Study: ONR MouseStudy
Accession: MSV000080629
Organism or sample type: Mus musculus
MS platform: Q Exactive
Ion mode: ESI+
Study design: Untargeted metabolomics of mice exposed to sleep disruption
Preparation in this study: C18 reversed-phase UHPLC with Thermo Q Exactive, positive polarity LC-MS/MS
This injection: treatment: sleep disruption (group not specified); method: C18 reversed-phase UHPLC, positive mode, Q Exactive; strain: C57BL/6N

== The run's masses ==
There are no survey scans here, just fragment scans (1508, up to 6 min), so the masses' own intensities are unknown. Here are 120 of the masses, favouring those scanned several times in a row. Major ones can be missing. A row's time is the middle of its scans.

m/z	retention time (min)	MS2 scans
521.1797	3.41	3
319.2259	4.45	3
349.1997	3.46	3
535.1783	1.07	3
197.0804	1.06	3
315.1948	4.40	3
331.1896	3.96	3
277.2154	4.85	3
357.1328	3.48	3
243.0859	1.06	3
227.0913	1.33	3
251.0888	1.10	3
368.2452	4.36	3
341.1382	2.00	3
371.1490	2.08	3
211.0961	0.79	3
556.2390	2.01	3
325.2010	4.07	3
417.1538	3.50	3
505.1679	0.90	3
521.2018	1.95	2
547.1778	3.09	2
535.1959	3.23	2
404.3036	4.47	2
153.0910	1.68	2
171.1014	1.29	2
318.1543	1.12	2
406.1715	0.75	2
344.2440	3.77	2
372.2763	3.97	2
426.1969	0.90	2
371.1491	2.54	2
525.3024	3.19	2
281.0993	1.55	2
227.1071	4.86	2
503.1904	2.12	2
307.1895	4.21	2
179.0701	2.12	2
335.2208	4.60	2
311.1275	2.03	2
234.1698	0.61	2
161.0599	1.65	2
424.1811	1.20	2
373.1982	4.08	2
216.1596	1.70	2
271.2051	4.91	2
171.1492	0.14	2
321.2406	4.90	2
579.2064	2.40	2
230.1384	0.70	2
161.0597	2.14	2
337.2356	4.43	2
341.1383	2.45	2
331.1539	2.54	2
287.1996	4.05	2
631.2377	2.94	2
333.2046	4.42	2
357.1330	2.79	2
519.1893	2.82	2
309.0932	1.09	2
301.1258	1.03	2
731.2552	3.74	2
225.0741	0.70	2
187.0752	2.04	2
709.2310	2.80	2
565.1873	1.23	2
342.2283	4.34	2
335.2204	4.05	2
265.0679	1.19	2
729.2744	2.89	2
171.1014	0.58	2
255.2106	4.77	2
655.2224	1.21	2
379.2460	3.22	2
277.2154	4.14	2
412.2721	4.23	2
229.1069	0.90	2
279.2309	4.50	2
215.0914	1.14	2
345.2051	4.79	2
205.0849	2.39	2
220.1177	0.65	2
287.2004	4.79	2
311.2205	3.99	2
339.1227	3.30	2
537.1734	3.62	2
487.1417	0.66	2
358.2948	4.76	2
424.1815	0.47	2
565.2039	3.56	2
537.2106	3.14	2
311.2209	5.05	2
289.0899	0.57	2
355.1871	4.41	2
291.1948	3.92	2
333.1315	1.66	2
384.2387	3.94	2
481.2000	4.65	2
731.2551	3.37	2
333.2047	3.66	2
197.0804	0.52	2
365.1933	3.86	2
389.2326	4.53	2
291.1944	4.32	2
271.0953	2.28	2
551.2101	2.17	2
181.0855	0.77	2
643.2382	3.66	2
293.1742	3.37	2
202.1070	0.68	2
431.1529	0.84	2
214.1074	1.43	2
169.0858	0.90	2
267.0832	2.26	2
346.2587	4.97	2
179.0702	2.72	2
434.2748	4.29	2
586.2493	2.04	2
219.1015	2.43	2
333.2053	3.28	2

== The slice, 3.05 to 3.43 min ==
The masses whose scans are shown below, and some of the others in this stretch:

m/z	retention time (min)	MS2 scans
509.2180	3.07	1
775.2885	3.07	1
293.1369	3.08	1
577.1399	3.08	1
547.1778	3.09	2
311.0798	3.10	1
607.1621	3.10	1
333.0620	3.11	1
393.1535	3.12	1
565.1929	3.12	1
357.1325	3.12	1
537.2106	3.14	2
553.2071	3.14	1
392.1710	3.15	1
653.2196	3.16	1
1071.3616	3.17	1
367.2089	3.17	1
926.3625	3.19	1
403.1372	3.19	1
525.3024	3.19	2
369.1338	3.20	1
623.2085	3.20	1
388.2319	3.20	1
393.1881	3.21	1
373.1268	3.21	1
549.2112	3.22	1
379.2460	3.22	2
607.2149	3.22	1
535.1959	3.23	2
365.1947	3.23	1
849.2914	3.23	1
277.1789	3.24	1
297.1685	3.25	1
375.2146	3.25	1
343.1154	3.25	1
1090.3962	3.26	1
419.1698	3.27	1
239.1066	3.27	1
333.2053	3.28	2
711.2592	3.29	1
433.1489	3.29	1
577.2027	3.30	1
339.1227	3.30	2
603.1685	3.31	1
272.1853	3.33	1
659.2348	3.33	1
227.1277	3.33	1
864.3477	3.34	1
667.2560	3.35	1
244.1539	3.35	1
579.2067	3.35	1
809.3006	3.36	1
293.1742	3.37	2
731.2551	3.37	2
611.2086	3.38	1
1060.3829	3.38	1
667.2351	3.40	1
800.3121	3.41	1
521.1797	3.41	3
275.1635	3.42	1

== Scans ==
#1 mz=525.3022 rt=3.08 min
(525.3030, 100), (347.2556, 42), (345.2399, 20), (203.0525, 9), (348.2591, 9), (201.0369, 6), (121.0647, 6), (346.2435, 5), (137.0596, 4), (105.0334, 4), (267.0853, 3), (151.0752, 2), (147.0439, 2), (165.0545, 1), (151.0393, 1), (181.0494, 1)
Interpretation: Likely formula C26H46O9 ([M+Na]+, ion C26H46NaO9+). Confidence 0.97.
Annotated peaks: 105.0334: C7H5O+; 151.0752: C9H11O2+; 201.0369: C6H10NaO6+; 203.0525: C6H12NaO6+; 345.2399: C20H34NaO3+; 347.2556: C20H36NaO3+; 525.3030: C26H46NaO9+ precursor

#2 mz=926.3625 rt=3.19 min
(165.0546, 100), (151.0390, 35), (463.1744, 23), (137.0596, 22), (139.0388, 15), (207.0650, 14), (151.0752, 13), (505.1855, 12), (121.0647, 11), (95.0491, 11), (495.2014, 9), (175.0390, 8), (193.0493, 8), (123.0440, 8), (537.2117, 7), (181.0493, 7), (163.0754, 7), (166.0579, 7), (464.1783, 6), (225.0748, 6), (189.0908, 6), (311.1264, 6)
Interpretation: Likely formula C43H56O21 ([M+NH4]+, ion C43H60NO21+). Confidence 0.85.
Chance of each structure for C43H56O21 [M+NH4]+: CC=C1C(OC2OC(CO)C(O)C(O)C2O)OC=C(C(=O)OC)C1CC(=O)OCC1OC(Oc2ccc(C3Oc4c(OC)cc(CCCO)cc4C3CO)cc2OC)C(O)C(O)C1O, p=13%; CC=C1C(OC2OC(CO)C(O)C(O)C2O)OC=C(C(=O)OC)C1CC(=O)OCCCc1cc(OC)c2c(c1)C(CO)C(c1ccc(OC3OC(CO)C(O)C(O)C3O)c(OC)c1)O2, p=5%; not listed, p=82%
Annotated peaks: 95.0491: C6H7O+; 123.0440: C7H7O2+; 139.0388: C7H7O3+; 151.0390: C8H7O3+; 151.0752: C9H11O2+; 163.0754: C10H11O2+; 165.0546: C9H9O3+; 175.0390: C10H7O3+; 181.0493: C9H9O4+; 189.0908: C12H13O2+; 193.0493: C10H9O4+; 207.0650: C11H11O4+; 225.0748: C11H13O5+; 311.1264: C19H19O4+; 463.1744: C27H27O7+; 495.2014: C28H31O8+; 505.1855: C29H29O8+; 537.2117: C30H33O9+

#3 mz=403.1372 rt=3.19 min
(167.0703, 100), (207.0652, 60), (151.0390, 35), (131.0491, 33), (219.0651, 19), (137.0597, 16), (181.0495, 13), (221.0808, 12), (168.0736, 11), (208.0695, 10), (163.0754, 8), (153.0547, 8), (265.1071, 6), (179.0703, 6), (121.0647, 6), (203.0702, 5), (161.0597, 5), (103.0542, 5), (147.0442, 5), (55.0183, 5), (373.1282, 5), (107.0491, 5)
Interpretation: Ion formula C21H23O8+; adduct and structure open. Confidence 1.00.
Annotated peaks: 55.0183: C3H3O+; 103.0542: C8H7+; 107.0491: C7H7O+; 131.0491: C9H7O+; 147.0442: C9H7O2+; 151.0390: C8H7O3+; 153.0547: C8H9O3+; 161.0597: C10H9O2+; 163.0754: C10H11O2+; 167.0703: C9H11O3+; 179.0703: C10H11O3+; 181.0495: C9H9O4+; 203.0702: C12H11O3+; 207.0652: C11H11O4+; 219.0651: C12H11O4+; 221.0808: C12H13O4+; 265.1071: C14H17O5+; 373.1282: C20H21O7+

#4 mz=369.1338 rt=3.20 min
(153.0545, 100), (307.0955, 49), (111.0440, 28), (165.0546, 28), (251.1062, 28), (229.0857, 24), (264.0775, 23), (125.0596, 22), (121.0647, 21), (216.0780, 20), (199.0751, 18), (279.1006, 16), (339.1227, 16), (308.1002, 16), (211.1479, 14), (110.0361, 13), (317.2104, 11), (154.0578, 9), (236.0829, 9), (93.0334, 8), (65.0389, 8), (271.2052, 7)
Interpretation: Reads as calcium adduct ion (CaC15H25N2O6+). Confidence 0.51.

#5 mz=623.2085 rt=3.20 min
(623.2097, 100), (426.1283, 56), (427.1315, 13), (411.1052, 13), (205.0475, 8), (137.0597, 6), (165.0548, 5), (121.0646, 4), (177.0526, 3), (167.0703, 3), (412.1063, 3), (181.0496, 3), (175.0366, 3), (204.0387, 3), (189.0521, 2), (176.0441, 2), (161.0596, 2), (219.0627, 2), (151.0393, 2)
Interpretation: Likely formula C31H36O12 ([M+Na]+, ion C31H36NaO12+). Confidence 0.95.
Annotated peaks: 161.0596: C10H9O2+; 165.0548: C9H9O3+; 167.0703: C9H11O3+; 175.0366: C8H8NaO3+; 177.0526: C8H10NaO3+; 181.0496: C9H9O4+; 189.0521: C9H10NaO3+; 205.0475: C9H10NaO4+; 623.2097: C31H36NaO12+ precursor

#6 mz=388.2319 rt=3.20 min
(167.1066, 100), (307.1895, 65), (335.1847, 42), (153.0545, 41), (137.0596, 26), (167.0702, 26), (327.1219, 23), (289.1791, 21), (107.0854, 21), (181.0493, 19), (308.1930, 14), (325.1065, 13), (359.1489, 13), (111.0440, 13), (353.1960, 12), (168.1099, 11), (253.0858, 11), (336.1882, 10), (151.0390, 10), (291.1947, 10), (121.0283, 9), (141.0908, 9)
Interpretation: Likely formula C19H30O7 ([M+NH4]+, ion C19H34NO7+). Confidence 0.95.
Annotated peaks: 107.0854: C8H11+; 111.0440: C6H7O2+; 121.0283: C7H5O2+; 141.0908: C8H13O2+; 151.0390: C8H7O3+; 153.0545: C8H9O3+; 167.0702: C9H11O3+; 167.1066: C10H15O2+; 181.0493: C9H9O4+; 289.1791: C18H25O3+; 291.1947: C18H27O3+; 307.1895: C18H27O4+; 335.1847: C19H27O5+; 353.1960: C19H29O6+

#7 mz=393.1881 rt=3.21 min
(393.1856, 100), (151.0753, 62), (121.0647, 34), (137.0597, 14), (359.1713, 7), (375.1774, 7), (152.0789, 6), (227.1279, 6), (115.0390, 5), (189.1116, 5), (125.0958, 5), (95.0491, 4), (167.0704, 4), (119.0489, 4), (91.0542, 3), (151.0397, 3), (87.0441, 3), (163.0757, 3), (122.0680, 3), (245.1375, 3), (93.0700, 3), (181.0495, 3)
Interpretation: Appears at about the same time as scan 6, and together they fit one molecule, C19H30O7, as [M+NH4]+ there and [M+Na]+ here. So this ion is probably C19H30NaO7+.
Annotated peaks: 87.0441: C4H7O2+; 91.0542: C7H7+; 93.0700: C7H9+; 95.0491: C6H7O+; 115.0390: C5H7O3+; 119.0489: C8H7O+; 125.0958: C8H13O+; 151.0397: C8H7O3+; 151.0753: C9H11O2+; 163.0757: C10H11O2+; 167.0704: C9H11O3+; 181.0495: C9H9O4+; 189.1116: C9H17O4+; 227.1279: C12H19O4+; 245.1375: C12H21O5+; 375.1774: C19H28NaO6+; 393.1856: C19H30NaO7+ precursor

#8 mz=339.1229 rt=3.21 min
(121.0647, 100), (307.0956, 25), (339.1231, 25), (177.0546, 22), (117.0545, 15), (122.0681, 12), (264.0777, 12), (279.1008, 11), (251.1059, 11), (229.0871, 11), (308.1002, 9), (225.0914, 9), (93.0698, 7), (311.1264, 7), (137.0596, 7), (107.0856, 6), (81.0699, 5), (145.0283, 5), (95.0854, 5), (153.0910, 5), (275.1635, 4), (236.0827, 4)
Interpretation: Ion formula probably C20H19O5+. Confidence 0.85.
Annotated peaks: 81.0699: C6H9+; 93.0698: C7H9+; 95.0854: C7H11+; 107.0856: C8H11+; 117.0545: C5H9O3+; 145.0283: C9H5O2+; 153.0910: C9H13O2+; 177.0546: C10H9O3+; 225.0914: C15H13O2+; 229.0871: C14H13O3+; 251.1059: C17H15O2+; 264.0777: C17H12O3+•; 279.1008: C18H15O3+; 307.0956: C19H15O4+; 311.1264: C19H19O4+; 339.1231: C20H19O5+ precursor

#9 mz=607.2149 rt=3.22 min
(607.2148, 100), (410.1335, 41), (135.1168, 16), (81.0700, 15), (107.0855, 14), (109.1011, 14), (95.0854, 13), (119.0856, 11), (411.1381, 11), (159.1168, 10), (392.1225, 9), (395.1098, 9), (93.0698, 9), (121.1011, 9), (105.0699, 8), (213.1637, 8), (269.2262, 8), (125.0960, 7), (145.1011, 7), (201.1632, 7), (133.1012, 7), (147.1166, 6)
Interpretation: Ion formula probably C31H36NaO11+. A better scan would help confirm this. Confidence 0.52.
Annotated peaks: 81.0700: C6H9+; 93.0698: C7H9+; 95.0854: C7H11+; 105.0699: C8H9+; 107.0855: C8H11+; 109.1011: C8H13+; 119.0856: C9H11+; 121.1011: C9H13+; 125.0960: C8H13O+; 133.1012: C10H13+; 135.1168: C10H15+; 145.1011: C11H13+; 147.1166: C11H15+; 159.1168: C12H15+; 201.1632: C15H21+; 213.1637: C16H21+; 269.2262: C20H29+; 392.1225: C21H21NaO6+•; 395.1098: C20H20NaO7+; 607.2148: C31H36NaO11+ precursor

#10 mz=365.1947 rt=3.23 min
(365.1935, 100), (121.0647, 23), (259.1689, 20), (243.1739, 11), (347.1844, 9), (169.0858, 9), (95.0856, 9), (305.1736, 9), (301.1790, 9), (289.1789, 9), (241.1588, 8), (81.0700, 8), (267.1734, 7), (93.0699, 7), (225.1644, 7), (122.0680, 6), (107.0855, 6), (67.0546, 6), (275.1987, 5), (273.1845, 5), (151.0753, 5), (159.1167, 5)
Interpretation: Likely formula C20H28O6 ([M+H]+, ion C20H29O6+). Confidence 0.85.
Annotated peaks: 67.0546: C5H7+; 81.0700: C6H9+; 93.0699: C7H9+; 95.0856: C7H11+; 107.0855: C8H11+; 151.0753: C9H11O2+; 159.1167: C12H15+; 169.0858: C9H13O3+; 225.1644: C17H21+; 241.1588: C17H21O+; 243.1739: C17H23O+; 259.1689: C17H23O2+; 267.1734: C19H23O+; 273.1845: C18H25O2+; 289.1789: C18H25O3+; 301.1790: C19H25O3+; 305.1736: C18H25O4+; 347.1844: C20H27O5+; 365.1935: C20H29O6+ precursor

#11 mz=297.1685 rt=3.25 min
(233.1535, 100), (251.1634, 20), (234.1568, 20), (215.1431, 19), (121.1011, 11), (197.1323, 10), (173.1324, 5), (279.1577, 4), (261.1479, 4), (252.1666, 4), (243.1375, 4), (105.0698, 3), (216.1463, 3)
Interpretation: Likely formula C16H24O5 ([M+H]+, ion C16H25O5+). Confidence 0.85.
Annotated peaks: 121.1011: C9H13+; 173.1324: C13H17+; 197.1323: C15H17+; 215.1431: C15H19O+; 233.1535: C15H21O2+; 251.1634: C15H23O3+

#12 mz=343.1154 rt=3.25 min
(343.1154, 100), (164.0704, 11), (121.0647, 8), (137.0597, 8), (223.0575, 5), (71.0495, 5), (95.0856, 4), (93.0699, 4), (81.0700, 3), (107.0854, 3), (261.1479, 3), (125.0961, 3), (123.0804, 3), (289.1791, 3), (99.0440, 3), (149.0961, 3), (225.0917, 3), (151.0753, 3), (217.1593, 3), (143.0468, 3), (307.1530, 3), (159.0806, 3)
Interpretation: Ion formula probably C17H20NaO6+. Confidence 0.57.
Annotated peaks: 71.0495: C4H7O+; 81.0700: C6H9+; 93.0699: C7H9+; 95.0856: C7H11+; 99.0440: C5H7O2+; 107.0854: C8H11+; 123.0804: C8H11O+; 125.0961: C8H13O+; 143.0468: C8H8NaO+; 149.0961: C10H13O+; 151.0753: C9H11O2+; 159.0806: C11H11O+; 223.0575: C9H12NaO5+; 225.0917: C15H13O2+; 343.1154: C17H20NaO6+ precursor

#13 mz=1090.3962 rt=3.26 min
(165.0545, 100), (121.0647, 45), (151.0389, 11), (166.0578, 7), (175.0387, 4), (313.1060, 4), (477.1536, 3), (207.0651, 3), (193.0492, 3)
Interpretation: Likely formula C48H64O27 ([M+NH4]+, ion C48H68NO27+). Confidence 0.92.
Chance of each structure for C48H64O27 [M+NH4]+: Oleonuezhenide, CC=C1C(OC2OC(CO)C(O)C(O)C2O)OC=C(C(=O)OC)C1CC(=O)OCC1OC(OCCc2ccc(O)cc2)C(OC(=O)CC2C(C(=O)OC)=COC(OC3OC(CO)C(O)C(O)C3O)C2=CC)C(O)C1O, p=14%; CC=C1C(OC2OC(CO)C(O)C(O)C2O)OC=C(C(=O)OC)C1CC(=O)OCC1OC(OCCc2ccc(O)cc2)C(O)C(O)C1OC(=O)CC1C(C(=O)OC)=COC(OC2OC(CO)C(O)C(O)C2O)C1=CC, p=10%; CC=C1C(OC2OC(CO)C(O)C(O)C2O)OC=C(C(=O)OC)C1CC(=O)Oc1ccc(CCOC2OC(CCC(=O)OC3C(C(=O)OC)=COC(OC4OC(CO)C(O)C(O)C4O)C3=CC)C(O)C(O)C2O)cc1, p=6%; CC=C1C(OC2OC(CO)C(O)C(O)C2O)OC=C(C(=O)OC)C1CC(=O)OCCc1ccc(OC2OC(COC(=O)CC3C(C(=O)OC)=COC(OC4OC(CO)C(O)C(O)C4O)C3=CC)C(O)C(O)C2O)cc1, p=4%; CC=C1C(OC2OC(CO)C(O)C(O)C2O)OC=C(C(=O)OC)C1CC(=O)OC1C(O)C(CO)OC(OC2OC=C(C(=O)OC)C(CC(=O)OCC3OC(OCCc4ccc(O)cc4)C(O)C(O)C3O)C2=CC)C1O, p=3%; not listed, p=63%
Annotated peaks: 151.0389: C8H7O3+; 165.0545: C9H9O3+

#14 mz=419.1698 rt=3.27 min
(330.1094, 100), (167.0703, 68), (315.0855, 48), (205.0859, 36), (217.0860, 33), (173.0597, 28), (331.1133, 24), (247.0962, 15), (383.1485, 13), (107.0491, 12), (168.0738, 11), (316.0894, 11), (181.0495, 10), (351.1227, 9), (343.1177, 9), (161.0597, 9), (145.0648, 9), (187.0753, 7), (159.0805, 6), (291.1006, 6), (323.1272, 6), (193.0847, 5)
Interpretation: Formula C22H26O8, ion [M+H]+. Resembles syringaresinol (COc1cc(C2OCC3C(c4cc(OC)c(O)c(OC)c4)OCC23)cc(OC)c1O) but not peak for peak; possibly an isomer.
Annotated peaks: 107.0491: C7H7O+; 145.0648: C10H9O+; 167.0703: C9H11O3+; 173.0597: C11H9O2+; 181.0495: C9H9O4+; 187.0753: C12H11O2+; 205.0859: C12H13O3+; 217.0860: C13H13O3+; 247.0962: C14H15O4+; 291.1006: C19H15O3+; 315.0855: C17H15O6+; 330.1094: C18H18O6+•; 343.1177: C19H19O6+; 351.1227: C21H19O5+

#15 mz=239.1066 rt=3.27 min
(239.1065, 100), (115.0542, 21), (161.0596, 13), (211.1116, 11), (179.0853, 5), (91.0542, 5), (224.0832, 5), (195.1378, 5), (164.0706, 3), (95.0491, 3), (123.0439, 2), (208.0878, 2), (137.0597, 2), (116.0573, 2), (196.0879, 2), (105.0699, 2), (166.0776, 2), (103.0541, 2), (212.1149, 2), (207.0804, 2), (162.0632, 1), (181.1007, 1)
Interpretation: Ion formula C16H15O2+; adduct and structure open. Confidence 1.00.
Annotated peaks: 91.0542: C7H7+; 95.0491: C6H7O+; 103.0541: C8H7+; 105.0699: C8H9+; 115.0542: C9H7+; 123.0439: C7H7O2+; 161.0596: C10H9O2+; 179.0853: C14H11+; 181.1007: C14H13+; 196.0879: C14H12O+•; 207.0804: C15H11O+; 208.0878: C15H12O+•; 211.1116: C15H15O+; 224.0832: C15H12O2+•; 239.1065: C16H15O2+ precursor

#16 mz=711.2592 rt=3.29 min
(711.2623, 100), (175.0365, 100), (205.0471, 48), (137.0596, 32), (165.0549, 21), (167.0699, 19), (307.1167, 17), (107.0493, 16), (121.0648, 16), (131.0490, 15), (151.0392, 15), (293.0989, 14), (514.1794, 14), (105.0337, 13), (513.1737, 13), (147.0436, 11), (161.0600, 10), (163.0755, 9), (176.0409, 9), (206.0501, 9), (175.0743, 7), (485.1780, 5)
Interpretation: Likely formula C35H44O14 ([M+Na]+, ion C35H44NaO14+). Confidence 0.93.
Annotated peaks: 105.0337: C7H5O+; 107.0493: C7H7O+; 131.0490: C9H7O+; 147.0436: C9H7O2+; 151.0392: C8H7O3+; 161.0600: C10H9O2+; 163.0755: C10H11O2+; 165.0549: C9H9O3+; 167.0699: C9H11O3+; 175.0365: C8H8NaO3+; 175.0743: C11H11O2+; 205.0471: C9H10NaO4+; 293.0989: C13H18NaO6+; 514.1794: C25H31NaO10+•; 711.2623: C35H44NaO14+ precursor

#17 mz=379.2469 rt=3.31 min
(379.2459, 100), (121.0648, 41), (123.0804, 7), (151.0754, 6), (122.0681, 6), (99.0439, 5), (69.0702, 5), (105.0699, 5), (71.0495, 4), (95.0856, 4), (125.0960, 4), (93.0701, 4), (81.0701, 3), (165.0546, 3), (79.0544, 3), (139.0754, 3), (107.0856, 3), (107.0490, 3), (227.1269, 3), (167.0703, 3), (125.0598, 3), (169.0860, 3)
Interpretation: Likely formula C22H34O5 ([M+H]+, ion C22H35O5+). Confidence 0.72.
Annotated peaks: 69.0702: C5H9+; 71.0495: C4H7O+; 79.0544: C6H7+; 81.0701: C6H9+; 93.0701: C7H9+; 95.0856: C7H11+; 99.0439: C5H7O2+; 105.0699: C8H9+; 107.0490: C7H7O+; 107.0856: C8H11+; 123.0804: C8H11O+; 125.0598: C7H9O2+; 125.0960: C8H13O+; 139.0754: C8H11O2+; 151.0754: C9H11O2+; 165.0546: C9H9O3+; 167.0703: C9H11O3+; 169.0860: C9H13O3+; 227.1269: C12H19O4+; 379.2459: C22H35O5+ precursor

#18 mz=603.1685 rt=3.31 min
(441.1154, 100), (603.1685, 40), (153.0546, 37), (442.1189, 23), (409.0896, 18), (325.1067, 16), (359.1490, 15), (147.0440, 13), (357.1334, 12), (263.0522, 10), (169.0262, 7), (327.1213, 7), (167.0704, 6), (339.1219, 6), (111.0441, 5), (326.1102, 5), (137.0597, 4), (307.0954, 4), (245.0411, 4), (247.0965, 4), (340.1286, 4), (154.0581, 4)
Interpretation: Likely formula C27H32O14 ([M+Na]+, ion C27H32NaO14+). Confidence 0.97.
Annotated peaks: 111.0441: C6H7O2+; 147.0440: C9H7O2+; 153.0546: C8H9O3+; 167.0704: C9H11O3+; 169.0262: C9H6NaO2+; 263.0522: C11H12NaO6+; 325.1067: C19H17O5+; 357.1334: C20H21O6+; 359.1490: C20H23O6+; 409.0896: C20H18NaO8+; 441.1154: C21H22NaO9+; 603.1685: C27H32NaO14+ precursor

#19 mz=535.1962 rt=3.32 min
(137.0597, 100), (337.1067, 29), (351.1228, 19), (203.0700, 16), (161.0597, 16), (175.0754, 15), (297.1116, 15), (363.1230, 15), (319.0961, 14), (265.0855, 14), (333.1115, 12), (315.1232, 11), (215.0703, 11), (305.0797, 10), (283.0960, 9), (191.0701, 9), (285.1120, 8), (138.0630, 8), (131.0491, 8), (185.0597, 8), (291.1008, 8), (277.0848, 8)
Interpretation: Likely formula C30H30O9 ([M+H]+, ion C30H31O9+). Confidence 0.83.
Chance of each structure for C30H30O9 [M+H]+: COc1cc(C2Oc3c(OC)cc(C4Oc5c(OC)cc(C=CC=O)cc5C4CO)cc3C2CO)ccc1O, p=43%; not listed, p=57%
Annotated peaks: 131.0491: C9H7O+; 161.0597: C10H9O2+; 175.0754: C11H11O2+; 185.0597: C12H9O2+; 191.0701: C11H11O3+; 203.0700: C12H11O3+; 215.0703: C13H11O3+; 265.0855: C17H13O3+; 277.0848: C18H13O3+; 283.0960: C17H15O4+; 285.1120: C17H17O4+; 291.1008: C19H15O3+; 297.1116: C18H17O4+; 305.0797: C19H13O4+; 315.1232: C18H19O5+; 319.0961: C20H15O4+; 333.1115: C21H17O4+; 337.1067: C20H17O5+; 351.1228: C21H19O5+; 363.1230: C22H19O5+

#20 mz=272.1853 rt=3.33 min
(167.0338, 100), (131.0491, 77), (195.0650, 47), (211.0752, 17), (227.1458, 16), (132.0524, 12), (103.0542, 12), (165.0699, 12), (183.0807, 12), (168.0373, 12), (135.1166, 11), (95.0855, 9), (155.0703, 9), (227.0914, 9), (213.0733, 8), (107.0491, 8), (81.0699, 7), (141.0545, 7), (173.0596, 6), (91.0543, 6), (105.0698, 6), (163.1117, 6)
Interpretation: Likely formula C14H22O4 ([M+NH4]+, ion C14H26NO4+).

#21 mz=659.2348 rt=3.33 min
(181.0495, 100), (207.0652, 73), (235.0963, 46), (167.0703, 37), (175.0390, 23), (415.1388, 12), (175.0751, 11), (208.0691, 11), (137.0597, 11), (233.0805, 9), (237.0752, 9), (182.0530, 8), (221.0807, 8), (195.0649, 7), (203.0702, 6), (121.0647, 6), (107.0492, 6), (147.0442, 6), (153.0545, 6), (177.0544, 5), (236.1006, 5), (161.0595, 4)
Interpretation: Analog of HDPP-syringaresinol (COc1cc(C(=O)C(CO)Oc2c(OC)cc(C3OCC4C(c5cc(OC)c(O)c(OC)c5)OCC34)cc2OC)cc(OC)c1O); mass difference +15.9949, +O. Ion C33H39O14+, neutral C33H38O14. The link is tentative.
Annotated peaks: 107.0492: C7H7O+; 147.0442: C9H7O2+; 153.0545: C8H9O3+; 161.0595: C10H9O2+; 167.0703: C9H11O3+; 175.0751: C11H11O2+; 177.0544: C10H9O3+; 181.0495: C9H9O4+; 195.0649: C10H11O4+; 203.0702: C12H11O3+; 207.0652: C11H11O4+; 221.0807: C12H13O4+; 233.0805: C13H13O4+; 235.0963: C13H15O4+

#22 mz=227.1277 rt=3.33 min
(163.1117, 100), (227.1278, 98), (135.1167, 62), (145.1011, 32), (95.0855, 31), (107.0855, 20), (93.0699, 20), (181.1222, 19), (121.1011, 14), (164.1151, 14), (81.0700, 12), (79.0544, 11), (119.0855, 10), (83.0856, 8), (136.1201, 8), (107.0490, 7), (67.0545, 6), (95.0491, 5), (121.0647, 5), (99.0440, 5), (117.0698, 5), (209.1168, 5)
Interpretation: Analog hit: Dodecanedioic acid | O=C(O)CCCCCCCCCCC(=O)O | [M+H]+ | delta -4.0313 | -H4. That gives C12H18O4 ([M+H]+). The scaffold is a hypothesis.
Annotated peaks: 67.0545: C5H7+; 79.0544: C6H7+; 81.0700: C6H9+; 83.0856: C6H11+; 93.0699: C7H9+; 95.0491: C6H7O+; 95.0855: C7H11+; 107.0490: C7H7O+; 107.0855: C8H11+; 117.0698: C9H9+; 119.0855: C9H11+; 121.1011: C9H13+; 135.1167: C10H15+; 145.1011: C11H13+; 163.1117: C11H15O+; 181.1222: C11H17O2+; 209.1168: C12H17O3+; 227.1278: C12H19O4+ precursor

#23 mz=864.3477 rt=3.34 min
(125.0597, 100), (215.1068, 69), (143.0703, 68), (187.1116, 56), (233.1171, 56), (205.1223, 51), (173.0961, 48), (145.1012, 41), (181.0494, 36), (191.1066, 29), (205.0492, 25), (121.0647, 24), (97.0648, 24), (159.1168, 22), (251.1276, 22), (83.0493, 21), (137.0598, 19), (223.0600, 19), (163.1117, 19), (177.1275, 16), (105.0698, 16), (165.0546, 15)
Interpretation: Fragments with one fitting formula: 159.1168 C12H15+, 145.1012 C11H13+, 105.0698 C8H9+.

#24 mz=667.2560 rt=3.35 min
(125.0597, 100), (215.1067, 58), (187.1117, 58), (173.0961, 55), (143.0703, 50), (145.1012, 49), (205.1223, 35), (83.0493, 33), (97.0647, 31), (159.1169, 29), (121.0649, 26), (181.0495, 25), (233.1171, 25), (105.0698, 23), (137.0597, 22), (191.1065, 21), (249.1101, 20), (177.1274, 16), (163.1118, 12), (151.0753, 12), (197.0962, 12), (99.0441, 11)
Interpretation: Ion formula probably C32H43O15+. Confidence 0.70.
Annotated peaks: 83.0493: C5H7O+; 97.0647: C6H9O+; 99.0441: C5H7O2+; 105.0698: C8H9+; 125.0597: C7H9O2+; 143.0703: C7H11O3+; 145.1012: C11H13+; 151.0753: C9H11O2+; 159.1169: C12H15+; 163.1118: C11H15O+; 173.0961: C12H13O+; 177.1274: C12H17O+; 181.0495: C9H9O4+; 187.1117: C13H15O+; 191.1065: C12H15O2+; 197.0962: C14H13O+; 205.1223: C13H17O2+; 215.1067: C14H15O2+; 233.1171: C14H17O3+

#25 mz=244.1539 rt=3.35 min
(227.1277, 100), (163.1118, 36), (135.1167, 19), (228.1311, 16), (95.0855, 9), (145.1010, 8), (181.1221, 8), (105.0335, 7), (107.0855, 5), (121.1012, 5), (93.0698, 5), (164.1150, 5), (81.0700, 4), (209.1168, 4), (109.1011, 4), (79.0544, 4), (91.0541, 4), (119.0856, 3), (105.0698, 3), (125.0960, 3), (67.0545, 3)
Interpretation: Comes out with scan 22, and the two masses fit one molecule, C12H18O4, as [M+H]+ there and [M+NH4]+ here. The ion is then C12H22NO4+.
Annotated peaks: 81.0700: C6H9+; 93.0698: C7H9+; 95.0855: C7H11+; 105.0335: C7H5O+; 107.0855: C8H11+; 121.1012: C9H13+; 135.1167: C10H15+; 145.1010: C11H13+; 163.1118: C11H15O+; 181.1221: C11H17O2+; 209.1168: C12H17O3+; 227.1277: C12H19O4+

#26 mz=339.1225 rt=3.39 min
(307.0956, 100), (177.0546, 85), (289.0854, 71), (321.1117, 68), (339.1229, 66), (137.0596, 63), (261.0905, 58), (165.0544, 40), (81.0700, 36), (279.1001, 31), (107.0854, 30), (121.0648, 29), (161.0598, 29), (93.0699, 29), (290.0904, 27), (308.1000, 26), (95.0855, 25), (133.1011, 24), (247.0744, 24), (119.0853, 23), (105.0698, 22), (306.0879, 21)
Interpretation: Ion formula C20H19O5+; adduct and structure open. Confidence 1.00.
Annotated peaks: 81.0700: C6H9+; 93.0699: C7H9+; 95.0855: C7H11+; 105.0698: C8H9+; 107.0854: C8H11+; 119.0853: C9H11+; 133.1011: C10H13+; 161.0598: C10H9O2+; 165.0544: C9H9O3+; 177.0546: C10H9O3+; 247.0744: C17H11O2+; 261.0905: C18H13O2+; 279.1001: C18H15O3+; 289.0854: C19H13O3+; 306.0879: C19H14O4+•; 307.0956: C19H15O4+; 321.1117: C20H17O4+; 339.1229: C20H19O5+ precursor

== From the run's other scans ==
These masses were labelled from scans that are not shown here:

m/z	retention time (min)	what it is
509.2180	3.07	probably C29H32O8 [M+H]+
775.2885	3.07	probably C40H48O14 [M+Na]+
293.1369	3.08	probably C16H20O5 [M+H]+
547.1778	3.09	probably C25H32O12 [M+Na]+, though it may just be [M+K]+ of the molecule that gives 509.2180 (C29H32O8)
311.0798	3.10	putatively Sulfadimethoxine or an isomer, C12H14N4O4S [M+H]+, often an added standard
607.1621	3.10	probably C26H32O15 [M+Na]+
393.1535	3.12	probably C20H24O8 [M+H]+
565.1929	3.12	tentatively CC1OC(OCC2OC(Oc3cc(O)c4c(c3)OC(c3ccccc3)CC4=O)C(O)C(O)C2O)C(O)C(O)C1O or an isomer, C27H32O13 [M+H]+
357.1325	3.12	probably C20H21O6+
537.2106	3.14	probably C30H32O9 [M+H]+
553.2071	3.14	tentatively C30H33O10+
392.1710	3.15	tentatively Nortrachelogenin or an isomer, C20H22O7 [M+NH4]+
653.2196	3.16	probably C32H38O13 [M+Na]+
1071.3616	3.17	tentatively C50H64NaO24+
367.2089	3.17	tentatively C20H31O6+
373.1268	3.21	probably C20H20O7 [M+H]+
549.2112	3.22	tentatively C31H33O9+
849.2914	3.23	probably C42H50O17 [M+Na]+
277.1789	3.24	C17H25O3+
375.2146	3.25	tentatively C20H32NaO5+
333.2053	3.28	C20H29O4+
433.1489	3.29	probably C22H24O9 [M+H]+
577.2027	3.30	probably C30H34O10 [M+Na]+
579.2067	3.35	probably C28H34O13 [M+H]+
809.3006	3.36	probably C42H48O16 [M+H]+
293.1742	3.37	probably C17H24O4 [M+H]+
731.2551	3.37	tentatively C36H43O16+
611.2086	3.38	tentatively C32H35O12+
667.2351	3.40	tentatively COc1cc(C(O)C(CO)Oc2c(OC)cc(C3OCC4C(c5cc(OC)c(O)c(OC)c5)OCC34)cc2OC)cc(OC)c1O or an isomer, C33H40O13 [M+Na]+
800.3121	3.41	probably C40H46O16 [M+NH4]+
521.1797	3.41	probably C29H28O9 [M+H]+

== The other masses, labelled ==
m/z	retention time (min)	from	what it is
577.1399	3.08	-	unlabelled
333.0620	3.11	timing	probably [M+Na]+ of the molecule that gives 311.0798 (putatively Sulfadimethoxine or an isomer), often an added standard
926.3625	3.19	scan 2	probably C43H56O21 [M+NH4]+
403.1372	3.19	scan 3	C21H23O8+
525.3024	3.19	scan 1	probably C26H46O9 [M+Na]+
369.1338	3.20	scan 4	probably a calcium adduct ion
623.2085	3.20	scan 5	probably C31H36O12 [M+Na]+
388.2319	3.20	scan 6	probably C19H30O7 [M+NH4]+
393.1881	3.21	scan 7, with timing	probably [M+Na]+ of the molecule that gives 388.2319 (C19H30O7)
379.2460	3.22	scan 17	probably C22H34O5 [M+H]+
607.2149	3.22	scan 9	tentatively C31H36NaO11+
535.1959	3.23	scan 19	probably C30H30O9 [M+H]+
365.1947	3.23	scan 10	probably C20H28O6 [M+H]+
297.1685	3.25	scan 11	probably C16H24O5 [M+H]+
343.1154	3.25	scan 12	tentatively C17H20NaO6+
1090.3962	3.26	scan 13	probably C48H64O27 [M+NH4]+
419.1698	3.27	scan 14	tentatively syringaresinol or an isomer, C22H26O8 [M+H]+
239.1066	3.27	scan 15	C16H15O2+
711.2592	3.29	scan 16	probably C35H44O14 [M+Na]+
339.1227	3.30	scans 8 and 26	tentatively C20H19O5+
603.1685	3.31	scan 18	probably C27H32O14 [M+Na]+
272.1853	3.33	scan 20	probably C14H22O4 [M+NH4]+
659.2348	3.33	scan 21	C33H39O14+
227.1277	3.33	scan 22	probably C12H18O4 [M+H]+
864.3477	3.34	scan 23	unlabelled
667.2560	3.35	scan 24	tentatively C32H43O15+
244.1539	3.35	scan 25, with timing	probably [M+NH4]+ of the molecule that gives 227.1277 (C12H18O4)
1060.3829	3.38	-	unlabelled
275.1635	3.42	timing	probably [M+H-H2O]+ of the molecule that gives 293.1742 (C17H24O4)

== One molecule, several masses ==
- At 3.10 min, 2 masses probably come from one molecule, putatively Sulfadimethoxine or an isomer (C12H14N4O4S), often an added standard: 311.0798 [M+H]+ and 333.0620 [M+Na]+.
- At 3.20 min, 2 masses probably come from one molecule, C19H30O7: 388.2319 [M+NH4]+ and 393.1881 [M+Na]+.
- At 3.33 min, 2 masses probably come from one molecule, C12H18O4: 227.1277 [M+H]+ and 244.1539 [M+NH4]+.
- At 3.37 min, 2 masses probably come from one molecule, C17H24O4: 293.1742 [M+H]+ and 275.1635 [M+H-H2O]+.